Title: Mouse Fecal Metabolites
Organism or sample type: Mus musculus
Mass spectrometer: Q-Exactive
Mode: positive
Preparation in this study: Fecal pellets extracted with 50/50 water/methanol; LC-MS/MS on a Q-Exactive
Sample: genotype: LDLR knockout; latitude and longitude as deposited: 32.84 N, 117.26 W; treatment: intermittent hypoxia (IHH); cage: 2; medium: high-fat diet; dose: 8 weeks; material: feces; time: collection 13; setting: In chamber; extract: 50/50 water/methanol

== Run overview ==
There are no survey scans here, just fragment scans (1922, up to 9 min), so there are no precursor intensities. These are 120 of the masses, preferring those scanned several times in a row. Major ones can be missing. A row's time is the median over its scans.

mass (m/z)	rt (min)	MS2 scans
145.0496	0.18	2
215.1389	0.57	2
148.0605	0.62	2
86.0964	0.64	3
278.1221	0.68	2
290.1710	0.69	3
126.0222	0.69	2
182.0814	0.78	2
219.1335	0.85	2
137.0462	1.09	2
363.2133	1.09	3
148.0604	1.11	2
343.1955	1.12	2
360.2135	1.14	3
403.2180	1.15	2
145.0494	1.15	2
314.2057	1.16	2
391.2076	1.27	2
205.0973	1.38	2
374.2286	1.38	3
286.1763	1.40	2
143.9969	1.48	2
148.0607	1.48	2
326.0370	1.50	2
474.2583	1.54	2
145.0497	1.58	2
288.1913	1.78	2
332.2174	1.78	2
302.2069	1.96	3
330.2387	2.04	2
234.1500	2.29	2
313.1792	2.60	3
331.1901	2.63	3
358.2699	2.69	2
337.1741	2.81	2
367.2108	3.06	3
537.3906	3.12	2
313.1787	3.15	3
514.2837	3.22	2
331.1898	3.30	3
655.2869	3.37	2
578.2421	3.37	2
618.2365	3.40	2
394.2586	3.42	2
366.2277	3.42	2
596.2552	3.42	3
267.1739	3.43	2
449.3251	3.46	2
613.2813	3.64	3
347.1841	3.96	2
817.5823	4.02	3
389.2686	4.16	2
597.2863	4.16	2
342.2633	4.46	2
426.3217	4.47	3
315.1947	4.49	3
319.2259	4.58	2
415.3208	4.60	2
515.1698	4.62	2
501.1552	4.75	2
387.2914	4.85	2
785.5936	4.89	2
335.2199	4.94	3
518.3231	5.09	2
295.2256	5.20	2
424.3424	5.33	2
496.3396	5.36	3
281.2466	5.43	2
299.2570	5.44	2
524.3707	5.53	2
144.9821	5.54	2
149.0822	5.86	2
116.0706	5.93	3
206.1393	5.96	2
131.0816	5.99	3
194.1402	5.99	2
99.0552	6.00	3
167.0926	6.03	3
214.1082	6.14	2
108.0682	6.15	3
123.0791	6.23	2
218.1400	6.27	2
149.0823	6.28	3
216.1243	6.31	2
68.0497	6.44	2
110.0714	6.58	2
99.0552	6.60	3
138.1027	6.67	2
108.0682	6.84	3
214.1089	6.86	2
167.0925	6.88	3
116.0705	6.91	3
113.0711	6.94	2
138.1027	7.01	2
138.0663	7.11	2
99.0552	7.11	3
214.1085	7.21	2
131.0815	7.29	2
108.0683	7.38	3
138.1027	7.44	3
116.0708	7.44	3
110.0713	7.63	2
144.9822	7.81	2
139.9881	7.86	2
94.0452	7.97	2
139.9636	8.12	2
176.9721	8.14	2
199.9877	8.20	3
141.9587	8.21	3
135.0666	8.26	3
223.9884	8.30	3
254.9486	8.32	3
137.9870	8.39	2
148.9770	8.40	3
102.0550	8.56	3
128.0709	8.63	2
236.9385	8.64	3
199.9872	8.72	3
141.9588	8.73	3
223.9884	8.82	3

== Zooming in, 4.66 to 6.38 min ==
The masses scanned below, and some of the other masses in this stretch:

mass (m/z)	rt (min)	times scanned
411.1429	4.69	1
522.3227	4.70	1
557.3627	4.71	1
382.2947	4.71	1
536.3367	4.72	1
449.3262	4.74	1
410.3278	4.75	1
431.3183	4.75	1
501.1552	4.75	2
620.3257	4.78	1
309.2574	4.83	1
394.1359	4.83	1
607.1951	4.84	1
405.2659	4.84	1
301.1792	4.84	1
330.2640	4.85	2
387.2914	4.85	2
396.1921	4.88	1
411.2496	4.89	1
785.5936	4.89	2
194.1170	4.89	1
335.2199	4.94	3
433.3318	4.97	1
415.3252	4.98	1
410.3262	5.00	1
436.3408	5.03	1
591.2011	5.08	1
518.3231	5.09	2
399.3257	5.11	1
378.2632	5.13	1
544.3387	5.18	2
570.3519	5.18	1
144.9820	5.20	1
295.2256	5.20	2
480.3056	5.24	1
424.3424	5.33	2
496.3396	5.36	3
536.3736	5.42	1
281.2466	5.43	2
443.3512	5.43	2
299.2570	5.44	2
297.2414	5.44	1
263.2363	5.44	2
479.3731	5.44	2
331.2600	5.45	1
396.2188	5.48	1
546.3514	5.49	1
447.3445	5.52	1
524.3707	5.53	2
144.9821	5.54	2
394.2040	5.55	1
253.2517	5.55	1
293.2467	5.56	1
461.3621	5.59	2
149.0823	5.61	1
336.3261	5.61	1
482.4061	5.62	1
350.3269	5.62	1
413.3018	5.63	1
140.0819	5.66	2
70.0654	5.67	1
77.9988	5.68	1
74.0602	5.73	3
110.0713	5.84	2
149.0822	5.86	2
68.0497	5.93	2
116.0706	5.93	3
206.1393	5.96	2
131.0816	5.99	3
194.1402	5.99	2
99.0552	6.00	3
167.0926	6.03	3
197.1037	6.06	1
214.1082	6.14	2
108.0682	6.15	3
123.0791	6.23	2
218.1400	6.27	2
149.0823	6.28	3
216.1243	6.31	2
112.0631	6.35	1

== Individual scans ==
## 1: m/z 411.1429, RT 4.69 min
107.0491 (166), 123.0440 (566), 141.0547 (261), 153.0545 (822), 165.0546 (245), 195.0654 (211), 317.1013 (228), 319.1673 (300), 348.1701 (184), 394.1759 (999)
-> C23H23O7+; most likely C23H22O7 as [M+H]+. No structure assigned. Class: Diarylheptanoids.
Peak assignments:
  317.1013 C17H17O6+ (C6H6O lost)
  195.0654 C10H11O4+
  165.0546 C9H9O3+
  153.0545 C8H9O3+
  141.0547 C7H9O3+
  123.0440 C7H7O2+
  107.0491 C7H7O+

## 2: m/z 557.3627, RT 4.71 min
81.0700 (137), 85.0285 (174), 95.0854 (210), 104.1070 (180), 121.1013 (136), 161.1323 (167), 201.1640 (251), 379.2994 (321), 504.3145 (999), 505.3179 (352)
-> C29H53N2O6S+; most likely C29H49NO6S as [M+NH4]+. No structure assigned. Class: Steroids and steroid derivatives.
Peak assignments:
  504.3145 C29H46NO4S+ (2 H2O + NH3 lost)
  201.1640 C15H21+
  161.1323 C12H17+
  121.1013 C9H13+
  104.1070 C5H14NO+
  95.0854 C7H11+
  85.0285 C4H5O2+
  81.0700 C6H9+

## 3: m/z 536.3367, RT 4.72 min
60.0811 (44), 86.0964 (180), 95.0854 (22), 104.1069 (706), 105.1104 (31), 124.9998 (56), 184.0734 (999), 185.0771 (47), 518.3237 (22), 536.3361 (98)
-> A weak lead: LPC 18:2;O, C26H50NO8P, [M+H]+.
Peak assignments:
  536.3361 C26H51NO8P+ precursor
  184.0734 C5H15NO4P+
  124.9998 C2H6O4P+
  104.1069 C5H14NO+
  86.0964 C5H12N+
  60.0811 C3H10N+

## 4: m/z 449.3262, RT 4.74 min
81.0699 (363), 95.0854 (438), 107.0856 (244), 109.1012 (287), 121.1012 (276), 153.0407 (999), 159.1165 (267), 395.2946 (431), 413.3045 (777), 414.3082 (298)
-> Ion formula C27H45O5+; adduct and structure open.
Peak assignments:
  413.3045 C27H41O3+ (2 H2O lost)
  395.2946 C27H39O2+ (3 H2O lost)
  159.1165 C12H15+
  121.1012 C9H13+
  109.1012 C8H13+
  107.0856 C8H11+
  95.0854 C7H11+
  81.0699 C6H9+

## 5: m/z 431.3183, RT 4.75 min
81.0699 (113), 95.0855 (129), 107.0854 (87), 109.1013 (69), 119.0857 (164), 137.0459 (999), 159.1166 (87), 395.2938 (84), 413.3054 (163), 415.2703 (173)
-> Ion formula C27H43O4+; adduct and structure open. This scan alone may not settle the call. Some main peaks are unassigned, so the spectrum may be mixed.

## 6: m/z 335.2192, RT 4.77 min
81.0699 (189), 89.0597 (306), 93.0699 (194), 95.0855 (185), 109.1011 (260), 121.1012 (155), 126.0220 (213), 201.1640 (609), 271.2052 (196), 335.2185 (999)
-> Mass differences fit CH2O2 + H2O to 271.2052. Formula candidates: C20H31O4+, score 0.77; C18H32NaO4+, score 0.09. Assuming C20H31O4+: assigned product ions: 271.2052 C19H27O+, 201.1640 C15H21+, 121.1012 C9H13+, 109.1011 C8H13+, 95.0855 C7H11+, 93.0699 C7H9+, 81.0699 C6H9+. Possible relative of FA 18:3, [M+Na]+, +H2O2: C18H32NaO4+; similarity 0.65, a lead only.

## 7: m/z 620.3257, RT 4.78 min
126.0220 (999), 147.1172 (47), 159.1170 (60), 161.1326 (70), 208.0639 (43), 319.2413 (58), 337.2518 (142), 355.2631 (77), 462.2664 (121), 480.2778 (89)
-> C33H50NO8S+; most likely C33H49NO8S as [M+H]+. No structure assigned.
Peak assignments:
  462.2664 C26H40NO4S+
  355.2631 C24H35O2+
  337.2518 C24H33O+
  319.2413 C24H31+
  208.0639 C7H14NO4S+
  161.1326 C12H17+
  159.1170 C12H15+
  147.1172 C11H15+
  126.0220 C2H8NO3S+

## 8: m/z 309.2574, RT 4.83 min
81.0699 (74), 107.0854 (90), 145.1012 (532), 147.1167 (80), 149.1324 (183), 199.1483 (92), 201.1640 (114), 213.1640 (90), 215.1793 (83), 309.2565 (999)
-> Best ion formula, uncertain: C23H33+.
Peak assignments:
  309.2565 C23H33+ precursor
  215.1793 C16H23+ (C7H10 lost)
  213.1640 C16H21+ (C7H12 lost)
  201.1640 C15H21+
  199.1483 C15H19+
  149.1324 C11H17+
  147.1167 C11H15+
  145.1012 C11H13+
  107.0854 C8H11+
  81.0699 C6H9+

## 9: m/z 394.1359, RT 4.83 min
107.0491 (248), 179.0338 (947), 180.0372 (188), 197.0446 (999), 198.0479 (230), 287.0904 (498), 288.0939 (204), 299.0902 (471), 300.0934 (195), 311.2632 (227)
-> C23H21O6+; most likely C23H20O6 as [M+H]+. No structure assigned. The selected precursor is its M+1 isotope peak.

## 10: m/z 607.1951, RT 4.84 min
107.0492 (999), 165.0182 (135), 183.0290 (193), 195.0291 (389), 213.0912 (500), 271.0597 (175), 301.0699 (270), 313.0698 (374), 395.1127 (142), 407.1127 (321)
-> C36H31O9+; most likely C36H30O9 as [M+H]+. No structure assigned.
Peak assignments:
  407.1127 C23H19O7+
  395.1127 C22H19O7+
  313.0698 C17H13O6+
  301.0699 C16H13O6+
  271.0597 C15H11O5+
  213.0912 C14H13O2+
  195.0291 C9H7O5+
  183.0290 C8H7O5+
  165.0182 C8H5O4+
  107.0492 C7H7O+

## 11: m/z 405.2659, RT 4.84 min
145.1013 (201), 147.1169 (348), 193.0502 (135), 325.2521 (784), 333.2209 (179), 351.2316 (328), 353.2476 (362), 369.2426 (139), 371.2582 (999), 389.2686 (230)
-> C24H37O5+; most likely C24H36O5 as [M+H]+. No structure assigned. Class: Steroids and steroid derivatives. This scan alone may not settle the call.
Peak assignments:
  369.2426 C24H33O3+ (2 H2O lost)
  351.2316 C24H31O2+ (3 H2O lost)
  333.2209 C24H29O+
  325.2521 C23H33O+ (CH4O4 lost)
  193.0502 C10H9O4+
  147.1169 C11H15+
  145.1013 C11H13+
Structure candidates for C24H36O5 [M+H]+, most likely first:
  6,7-diketolithocholic acid, CC(CCC(=O)O)C1CCC2C3C(=O)C(=O)C4CC(O)CCC4(C)C3CCC12C (6%)
  3alpha-Hydroxy-1,7-dioxo-5beta-cholan-24-oic Acid, CC(CCC(=O)O)C1CCC2C3C(=O)CC4CC(O)CC(=O)C4(C)C3CCC12C (5%)
  3alpha,12alpha-Dihydroxy-6-oxo-5beta-chol-7-en-24-oic Acid, CC(CCC(=O)O)C1CCC2C3=CC(=O)C4CC(O)CCC4(C)C3CC(O)C21C (4%)
  2beta,3beta-Dihydroxy-6-oxo-5alpha-chol-7-en-24-oic acid, CC(CCC(=O)O)C1CCC2C3=CC(=O)C4CC(O)C(O)CC4(C)C3CCC21C (4%)
  other (81%)

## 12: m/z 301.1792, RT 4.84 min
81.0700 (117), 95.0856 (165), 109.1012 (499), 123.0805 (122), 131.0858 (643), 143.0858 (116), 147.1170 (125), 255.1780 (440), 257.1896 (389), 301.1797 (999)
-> C19H25O3+; most likely C19H24O3 as [M+H]+. No structure assigned. This scan alone may not settle the call.
Peak assignments:
  301.1797 C19H25O3+ precursor
  257.1896 C18H25O+ (CO2 lost)
  147.1170 C11H15+
  143.0858 C11H11+
  131.0858 C10H11+
  123.0805 C8H11O+
  109.1012 C8H13+
  95.0856 C7H11+
  81.0700 C6H9+
Structure candidates for C19H24O3 [M+H]+, most likely first:
  Angustanoic acid G, CC(=O)c1ccc2c(c1)CCC1C(C)(C(=O)O)CCCC21C (44%)
  other (56%)

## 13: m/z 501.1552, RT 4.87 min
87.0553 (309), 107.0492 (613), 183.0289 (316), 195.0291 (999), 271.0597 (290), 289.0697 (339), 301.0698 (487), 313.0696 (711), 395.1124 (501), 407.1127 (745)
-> Best ion formula, uncertain: C29H25O8+. This scan alone may not settle the call.
Peak assignments:
  407.1127 C23H19O7+ (C6H6O lost)
  395.1124 C22H19O7+
  313.0696 C17H13O6+
  301.0698 C16H13O6+
  289.0697 C15H13O6+
  271.0597 C15H11O5+
  195.0291 C9H7O5+
  183.0289 C8H7O5+
  107.0492 C7H7O+
Structure candidates for C29H24O8 [M+H]+, most likely first:
  gericudranin D, O=C1c2c(O)c(Cc3ccc(O)cc3)c(O)c(Cc3ccc(O)cc3)c2OC(c2ccc(O)cc2)C1O (20%)
  other (80%)

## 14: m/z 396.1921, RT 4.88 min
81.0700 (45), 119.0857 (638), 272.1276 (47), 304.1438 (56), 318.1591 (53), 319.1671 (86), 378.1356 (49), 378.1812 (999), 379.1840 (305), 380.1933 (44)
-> Best ion formula, uncertain: C22H26N3O4+.
Peak assignments:
  378.1812 C22H24N3O3+ (H2O lost)
  318.1591 C20H20N3O+ (C2H6O3 lost)
  304.1438 C19H18N3O+ (C3H8O3 lost)
  272.1276 C16H18NO3+
  119.0857 C9H11+
  81.0700 C6H9+

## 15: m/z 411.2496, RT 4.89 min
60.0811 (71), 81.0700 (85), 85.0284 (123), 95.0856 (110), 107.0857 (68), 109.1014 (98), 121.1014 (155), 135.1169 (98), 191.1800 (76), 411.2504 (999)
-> Best ion formula, uncertain: C24H36NaO4+. This scan alone may not settle the call.
Peak assignments:
  411.2504 C24H36NaO4+ precursor
  191.1800 C14H23+
  135.1169 C10H15+
  121.1014 C9H13+
  109.1014 C8H13+
  107.0857 C8H11+
  95.0856 C7H11+
  85.0284 C4H5O2+
  81.0700 C6H9+

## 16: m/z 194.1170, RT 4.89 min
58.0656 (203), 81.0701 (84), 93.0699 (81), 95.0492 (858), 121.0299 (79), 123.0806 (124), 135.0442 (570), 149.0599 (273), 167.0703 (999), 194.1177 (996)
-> C11H16NO2+; most likely C11H15NO2 as [M+H]+. No structure assigned.
Peak assignments:
  194.1177 C11H16NO2+ precursor
  149.0599 C9H9O2+ (C2H7N lost)
  135.0442 C8H7O2+ (C3H9N lost)
  123.0806 C8H11O+ (C3H5NO lost)
  95.0492 C6H7O+ (C5H9NO lost)
  93.0699 C7H9+
  81.0701 C6H9+
  58.0656 C3H8N+

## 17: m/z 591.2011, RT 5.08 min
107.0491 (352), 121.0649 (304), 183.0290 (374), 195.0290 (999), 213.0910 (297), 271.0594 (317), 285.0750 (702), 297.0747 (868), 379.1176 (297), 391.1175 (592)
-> C36H31O8+; most likely C36H30O8 as [M+H]+. No structure assigned. Class: Diarylheptanoids.
Peak assignments:
  391.1175 C23H19O6+
  379.1176 C22H19O6+
  297.0747 C17H13O5+
  285.0750 C16H13O5+
  271.0594 C15H11O5+
  213.0910 C14H13O2+
  195.0290 C9H7O5+
  183.0290 C8H7O5+
  121.0649 C8H9O+
  107.0491 C7H7O+

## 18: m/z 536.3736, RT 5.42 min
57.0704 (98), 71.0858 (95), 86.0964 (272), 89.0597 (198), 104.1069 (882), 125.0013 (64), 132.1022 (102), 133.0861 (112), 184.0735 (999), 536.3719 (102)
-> Lipid: LPC 19:1 (C27H54NO7P, [M+H]+).
Peak assignments:
  536.3719 C27H55NO7P+ precursor
  184.0735 C5H15NO4P+
  132.1022 C6H14NO2+
  104.1069 C5H14NO+
  86.0964 C5H12N+
  71.0858 C5H11+
  57.0704 C4H9+

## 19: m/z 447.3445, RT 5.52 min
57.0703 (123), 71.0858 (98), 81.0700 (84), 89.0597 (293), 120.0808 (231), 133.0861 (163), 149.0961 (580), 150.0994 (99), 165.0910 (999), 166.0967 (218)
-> Low-mass fragments fit 120.0808 C8H10N+, 89.0597 C4H9O2+, 81.0700 C6H9+, 71.0858 C5H11+, 57.0703 C4H9+. Possible markers: 120.0808 (phenylalanine immonium), 89.0597 (polyethylene glycol unit).

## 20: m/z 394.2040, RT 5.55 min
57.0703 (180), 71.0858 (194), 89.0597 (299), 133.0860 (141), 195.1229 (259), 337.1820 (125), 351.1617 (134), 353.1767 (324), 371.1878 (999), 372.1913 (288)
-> Low-mass fragments fit 89.0597 C4H9O2+, 71.0858 C5H11+, 57.0703 C4H9+. Possible markers: 89.0597 (polyethylene glycol unit).

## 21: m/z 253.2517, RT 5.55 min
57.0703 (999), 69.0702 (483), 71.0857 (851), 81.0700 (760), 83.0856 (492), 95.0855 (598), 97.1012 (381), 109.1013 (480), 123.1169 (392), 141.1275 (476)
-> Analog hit: 16-hydroxypalmitic acid | O=C(O)CCCCCCCCCCCCCCCO | [M+H-H2O]+ | delta -1.9793 | +CH2 -O. That gives C17H33O+. The formula is firmer than the structure.
Peak assignments:
  141.1275 C9H17O+
  123.1169 C9H15+
  109.1013 C8H13+
  97.1012 C7H13+
  95.0855 C7H11+
  83.0856 C6H11+
  81.0700 C6H9+
  71.0857 C5H11+
  69.0702 C5H9+
  57.0703 C4H9+

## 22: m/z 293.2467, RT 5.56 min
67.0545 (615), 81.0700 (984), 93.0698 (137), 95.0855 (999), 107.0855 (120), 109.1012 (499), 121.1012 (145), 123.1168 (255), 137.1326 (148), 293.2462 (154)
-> A weak lead: FA 18:3 methyl ester, C19H32O2, [M+H]+.
Peak assignments:
  293.2462 C19H33O2+ precursor
  137.1326 C10H17+
  123.1168 C9H15+
  121.1012 C9H13+
  109.1012 C8H13+
  107.0855 C8H11+
  95.0855 C7H11+
  93.0698 C7H9+
  81.0700 C6H9+
  67.0545 C5H7+

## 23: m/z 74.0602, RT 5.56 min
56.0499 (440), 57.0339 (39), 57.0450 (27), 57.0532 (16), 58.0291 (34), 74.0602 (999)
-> C3H8NO+; most likely C3H7NO as [M+H]+. No structure assigned.
Peak assignments:
  74.0602 C3H8NO+ precursor
  58.0291 C2H4NO+ (CH4 lost)
  57.0339 C3H5O+ (NH3 lost)
  56.0499 C3H6N+ (H2O lost)
Structure candidates for C3H7NO [M+H]+, most likely first:
  Aminoacetone, CC(=O)CN (42%)
  Acetone oxime, CC(C)=NO (6%)
  N-Methylacetamide, CNC(C)=O (3%)
  3-Aminopropanal, NCCC=O (3%)
  other (46%)

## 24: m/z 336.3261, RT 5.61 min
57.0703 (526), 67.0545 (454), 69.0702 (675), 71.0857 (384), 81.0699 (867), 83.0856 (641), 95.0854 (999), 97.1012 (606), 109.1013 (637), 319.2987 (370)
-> A weak lead: FA 22:2 amide, C22H41NO, [M+H]+.
Peak assignments:
  319.2987 C22H39O+ (NH3 lost)
  109.1013 C8H13+
  97.1012 C7H13+
  95.0854 C7H11+
  83.0856 C6H11+
  81.0699 C6H9+
  71.0857 C5H11+
  69.0702 C5H9+
  67.0545 C5H7+
  57.0703 C4H9+

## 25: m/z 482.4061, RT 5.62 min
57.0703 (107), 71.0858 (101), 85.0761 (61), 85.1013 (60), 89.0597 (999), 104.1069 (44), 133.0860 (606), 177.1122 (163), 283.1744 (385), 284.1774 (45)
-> C25H56NO7+; most likely C25H52O7 as [M+NH4]+. No structure assigned. Class: Organooxygen compounds.
Peak assignments:
  283.1744 C12H27O7+
  85.1013 C6H13+
  71.0858 C5H11+
  57.0703 C4H9+
Structure candidates for C25H52O7 [M+NH4]+, most likely first:
  CCCCCCCCCCCCCOCCOCCOCCOCCOCCOCCO (27%)
  CCCCCCCCCCCC(C)OCCOCCOCCOCCOCCOCCO (in silico) (8%)
  other (65%)

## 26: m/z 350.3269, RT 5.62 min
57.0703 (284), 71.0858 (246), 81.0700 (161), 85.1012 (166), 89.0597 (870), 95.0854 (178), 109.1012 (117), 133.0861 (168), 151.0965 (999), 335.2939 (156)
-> Tentatively 2-[2-(2-tridecoxyethoxy)ethoxy]ethanol, CCCCCCCCCCCCCOCCOCCOCCO or a related isomer (C19H40O4, [M+NH4]+). Class: Organooxygen compounds.
Peak assignments:
  151.0965 C6H15O4+
  109.1012 C8H13+
  95.0854 C7H11+
  85.1012 C6H13+
  81.0700 C6H9+
  71.0858 C5H11+
  57.0703 C4H9+

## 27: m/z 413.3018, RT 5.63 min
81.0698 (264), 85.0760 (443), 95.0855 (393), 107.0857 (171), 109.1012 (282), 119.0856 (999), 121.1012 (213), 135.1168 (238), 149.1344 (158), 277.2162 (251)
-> Low-mass fragments fit 135.1168 C10H15+, 121.1012 C9H13+, 119.0856 C9H11+, 109.1012 C8H13+, 107.0857 C8H11+, 95.0855 C7H11+, 85.0760 C4H9N2+, 81.0698 C6H9+. Formula candidates: C22H41N2O5+, score 0.18.

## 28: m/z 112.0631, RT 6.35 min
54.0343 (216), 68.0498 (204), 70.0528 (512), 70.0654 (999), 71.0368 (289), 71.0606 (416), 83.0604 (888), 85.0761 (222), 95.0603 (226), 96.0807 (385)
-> Mass differences fit C2H2O to 70.0528. Low-mass fragments fit 95.0603 C5H7N2+, 83.0604 C4H7N2+, 71.0606 C3H7N2+, 70.0654 C4H8N+, 68.0498 C4H6N+, 54.0343 C3H4N+. Possible markers: 70.0654 (proline immonium).

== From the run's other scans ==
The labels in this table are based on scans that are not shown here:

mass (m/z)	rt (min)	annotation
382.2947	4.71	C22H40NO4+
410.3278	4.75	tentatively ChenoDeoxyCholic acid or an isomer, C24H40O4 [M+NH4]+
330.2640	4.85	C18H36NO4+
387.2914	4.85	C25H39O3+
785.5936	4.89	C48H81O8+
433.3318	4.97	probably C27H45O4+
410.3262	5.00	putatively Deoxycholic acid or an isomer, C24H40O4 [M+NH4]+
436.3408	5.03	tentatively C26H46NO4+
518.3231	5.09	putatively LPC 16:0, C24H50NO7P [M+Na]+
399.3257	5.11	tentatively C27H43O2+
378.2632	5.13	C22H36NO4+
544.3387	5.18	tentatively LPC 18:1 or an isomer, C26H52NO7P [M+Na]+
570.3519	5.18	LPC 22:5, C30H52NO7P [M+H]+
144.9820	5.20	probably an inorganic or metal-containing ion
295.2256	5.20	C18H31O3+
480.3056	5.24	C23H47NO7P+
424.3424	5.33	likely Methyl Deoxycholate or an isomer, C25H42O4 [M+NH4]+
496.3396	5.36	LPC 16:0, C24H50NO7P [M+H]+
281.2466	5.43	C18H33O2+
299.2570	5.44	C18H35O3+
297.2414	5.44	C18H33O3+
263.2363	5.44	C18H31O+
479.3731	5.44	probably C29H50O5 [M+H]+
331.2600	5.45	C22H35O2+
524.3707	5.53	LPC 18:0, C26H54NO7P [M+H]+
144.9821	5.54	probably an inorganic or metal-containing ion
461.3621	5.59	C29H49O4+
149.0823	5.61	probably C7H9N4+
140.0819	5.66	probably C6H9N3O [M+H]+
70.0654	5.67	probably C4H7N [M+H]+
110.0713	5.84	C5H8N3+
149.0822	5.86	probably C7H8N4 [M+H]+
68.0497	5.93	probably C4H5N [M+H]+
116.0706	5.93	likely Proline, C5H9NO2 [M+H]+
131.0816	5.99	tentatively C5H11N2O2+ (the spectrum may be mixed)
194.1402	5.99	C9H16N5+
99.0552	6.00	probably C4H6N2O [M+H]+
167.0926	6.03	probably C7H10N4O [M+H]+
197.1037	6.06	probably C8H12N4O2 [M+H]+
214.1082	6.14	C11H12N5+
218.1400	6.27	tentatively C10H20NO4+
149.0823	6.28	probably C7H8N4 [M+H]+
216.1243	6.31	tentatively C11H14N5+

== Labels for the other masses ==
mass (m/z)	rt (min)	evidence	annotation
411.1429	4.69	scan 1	probably C23H22O7 [M+H]+
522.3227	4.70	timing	probably [M+H-H2O]+ of the molecule that gives 557.3627 (C29H49NO6S)
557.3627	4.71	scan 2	probably C29H49NO6S [M+NH4]+
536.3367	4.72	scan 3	tentatively LPC 18:2;O, C26H50NO8P [M+H]+
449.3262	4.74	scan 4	C27H45O5+
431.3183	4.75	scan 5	probably C27H43O4+ (the spectrum may be mixed)
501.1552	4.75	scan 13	tentatively C29H25O8+
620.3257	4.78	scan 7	probably C33H49NO8S [M+H]+
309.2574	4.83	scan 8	tentatively C23H33+
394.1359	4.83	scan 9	perhaps an isotope peak of C23H21O6+
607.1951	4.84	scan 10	probably C36H30O9 [M+H]+
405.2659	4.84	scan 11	probably C24H36O5 [M+H]+
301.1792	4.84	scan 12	probably C19H24O3 [M+H]+
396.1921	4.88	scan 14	tentatively C22H26N3O4+
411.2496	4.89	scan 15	tentatively C24H36NaO4+
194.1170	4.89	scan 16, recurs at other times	probably C11H15NO2 [M+H]+ (perhaps background, or a peak's tail)
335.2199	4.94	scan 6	not assigned
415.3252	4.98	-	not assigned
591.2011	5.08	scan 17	probably C36H30O8 [M+H]+
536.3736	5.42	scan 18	LPC 19:1, C27H54NO7P [M+H]+
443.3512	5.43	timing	probably [M+H-2H2O]+ of the molecule that gives 479.3731 (C29H50O5)
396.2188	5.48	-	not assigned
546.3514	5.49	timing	probably [M+Na]+ of the molecule that gives 524.3707 (LPC 18:0)
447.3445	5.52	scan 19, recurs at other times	not assigned (perhaps background, or a peak's tail)
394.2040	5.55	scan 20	not assigned
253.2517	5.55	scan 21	C17H33O+
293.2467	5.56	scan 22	tentatively FA 18:3 methyl ester, C19H32O2 [M+H]+
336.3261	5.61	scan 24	tentatively FA 22:2 amide, C22H41NO [M+H]+, usually a lab contaminant
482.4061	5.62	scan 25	probably C25H52O7 [M+NH4]+
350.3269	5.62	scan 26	tentatively 2-[2-(2-tridecoxyethoxy)ethoxy]ethanol or an isomer, C19H40O4 [M+NH4]+, usually a lab contaminant
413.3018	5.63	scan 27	not assigned
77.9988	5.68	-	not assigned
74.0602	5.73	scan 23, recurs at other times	probably C3H7NO [M+H]+ (perhaps background, or a peak's tail)
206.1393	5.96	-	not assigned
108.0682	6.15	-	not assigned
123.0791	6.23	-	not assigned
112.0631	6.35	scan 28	not assigned

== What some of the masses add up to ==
- At 4.71 min, 2 masses probably come from one molecule, C29H49NO6S: 557.3627 [M+NH4]+ and 522.3227 [M+H-H2O]+.
- At 5.44 min, 2 masses probably come from one molecule, C29H50O5: 479.3731 [M+H]+ and 443.3512 [M+H-2H2O]+.
- At 5.53 min, 2 masses probably come from one molecule, LPC 18:0 (C26H54NO7P): 524.3707 [M+H]+ and 546.3514 [M+Na]+.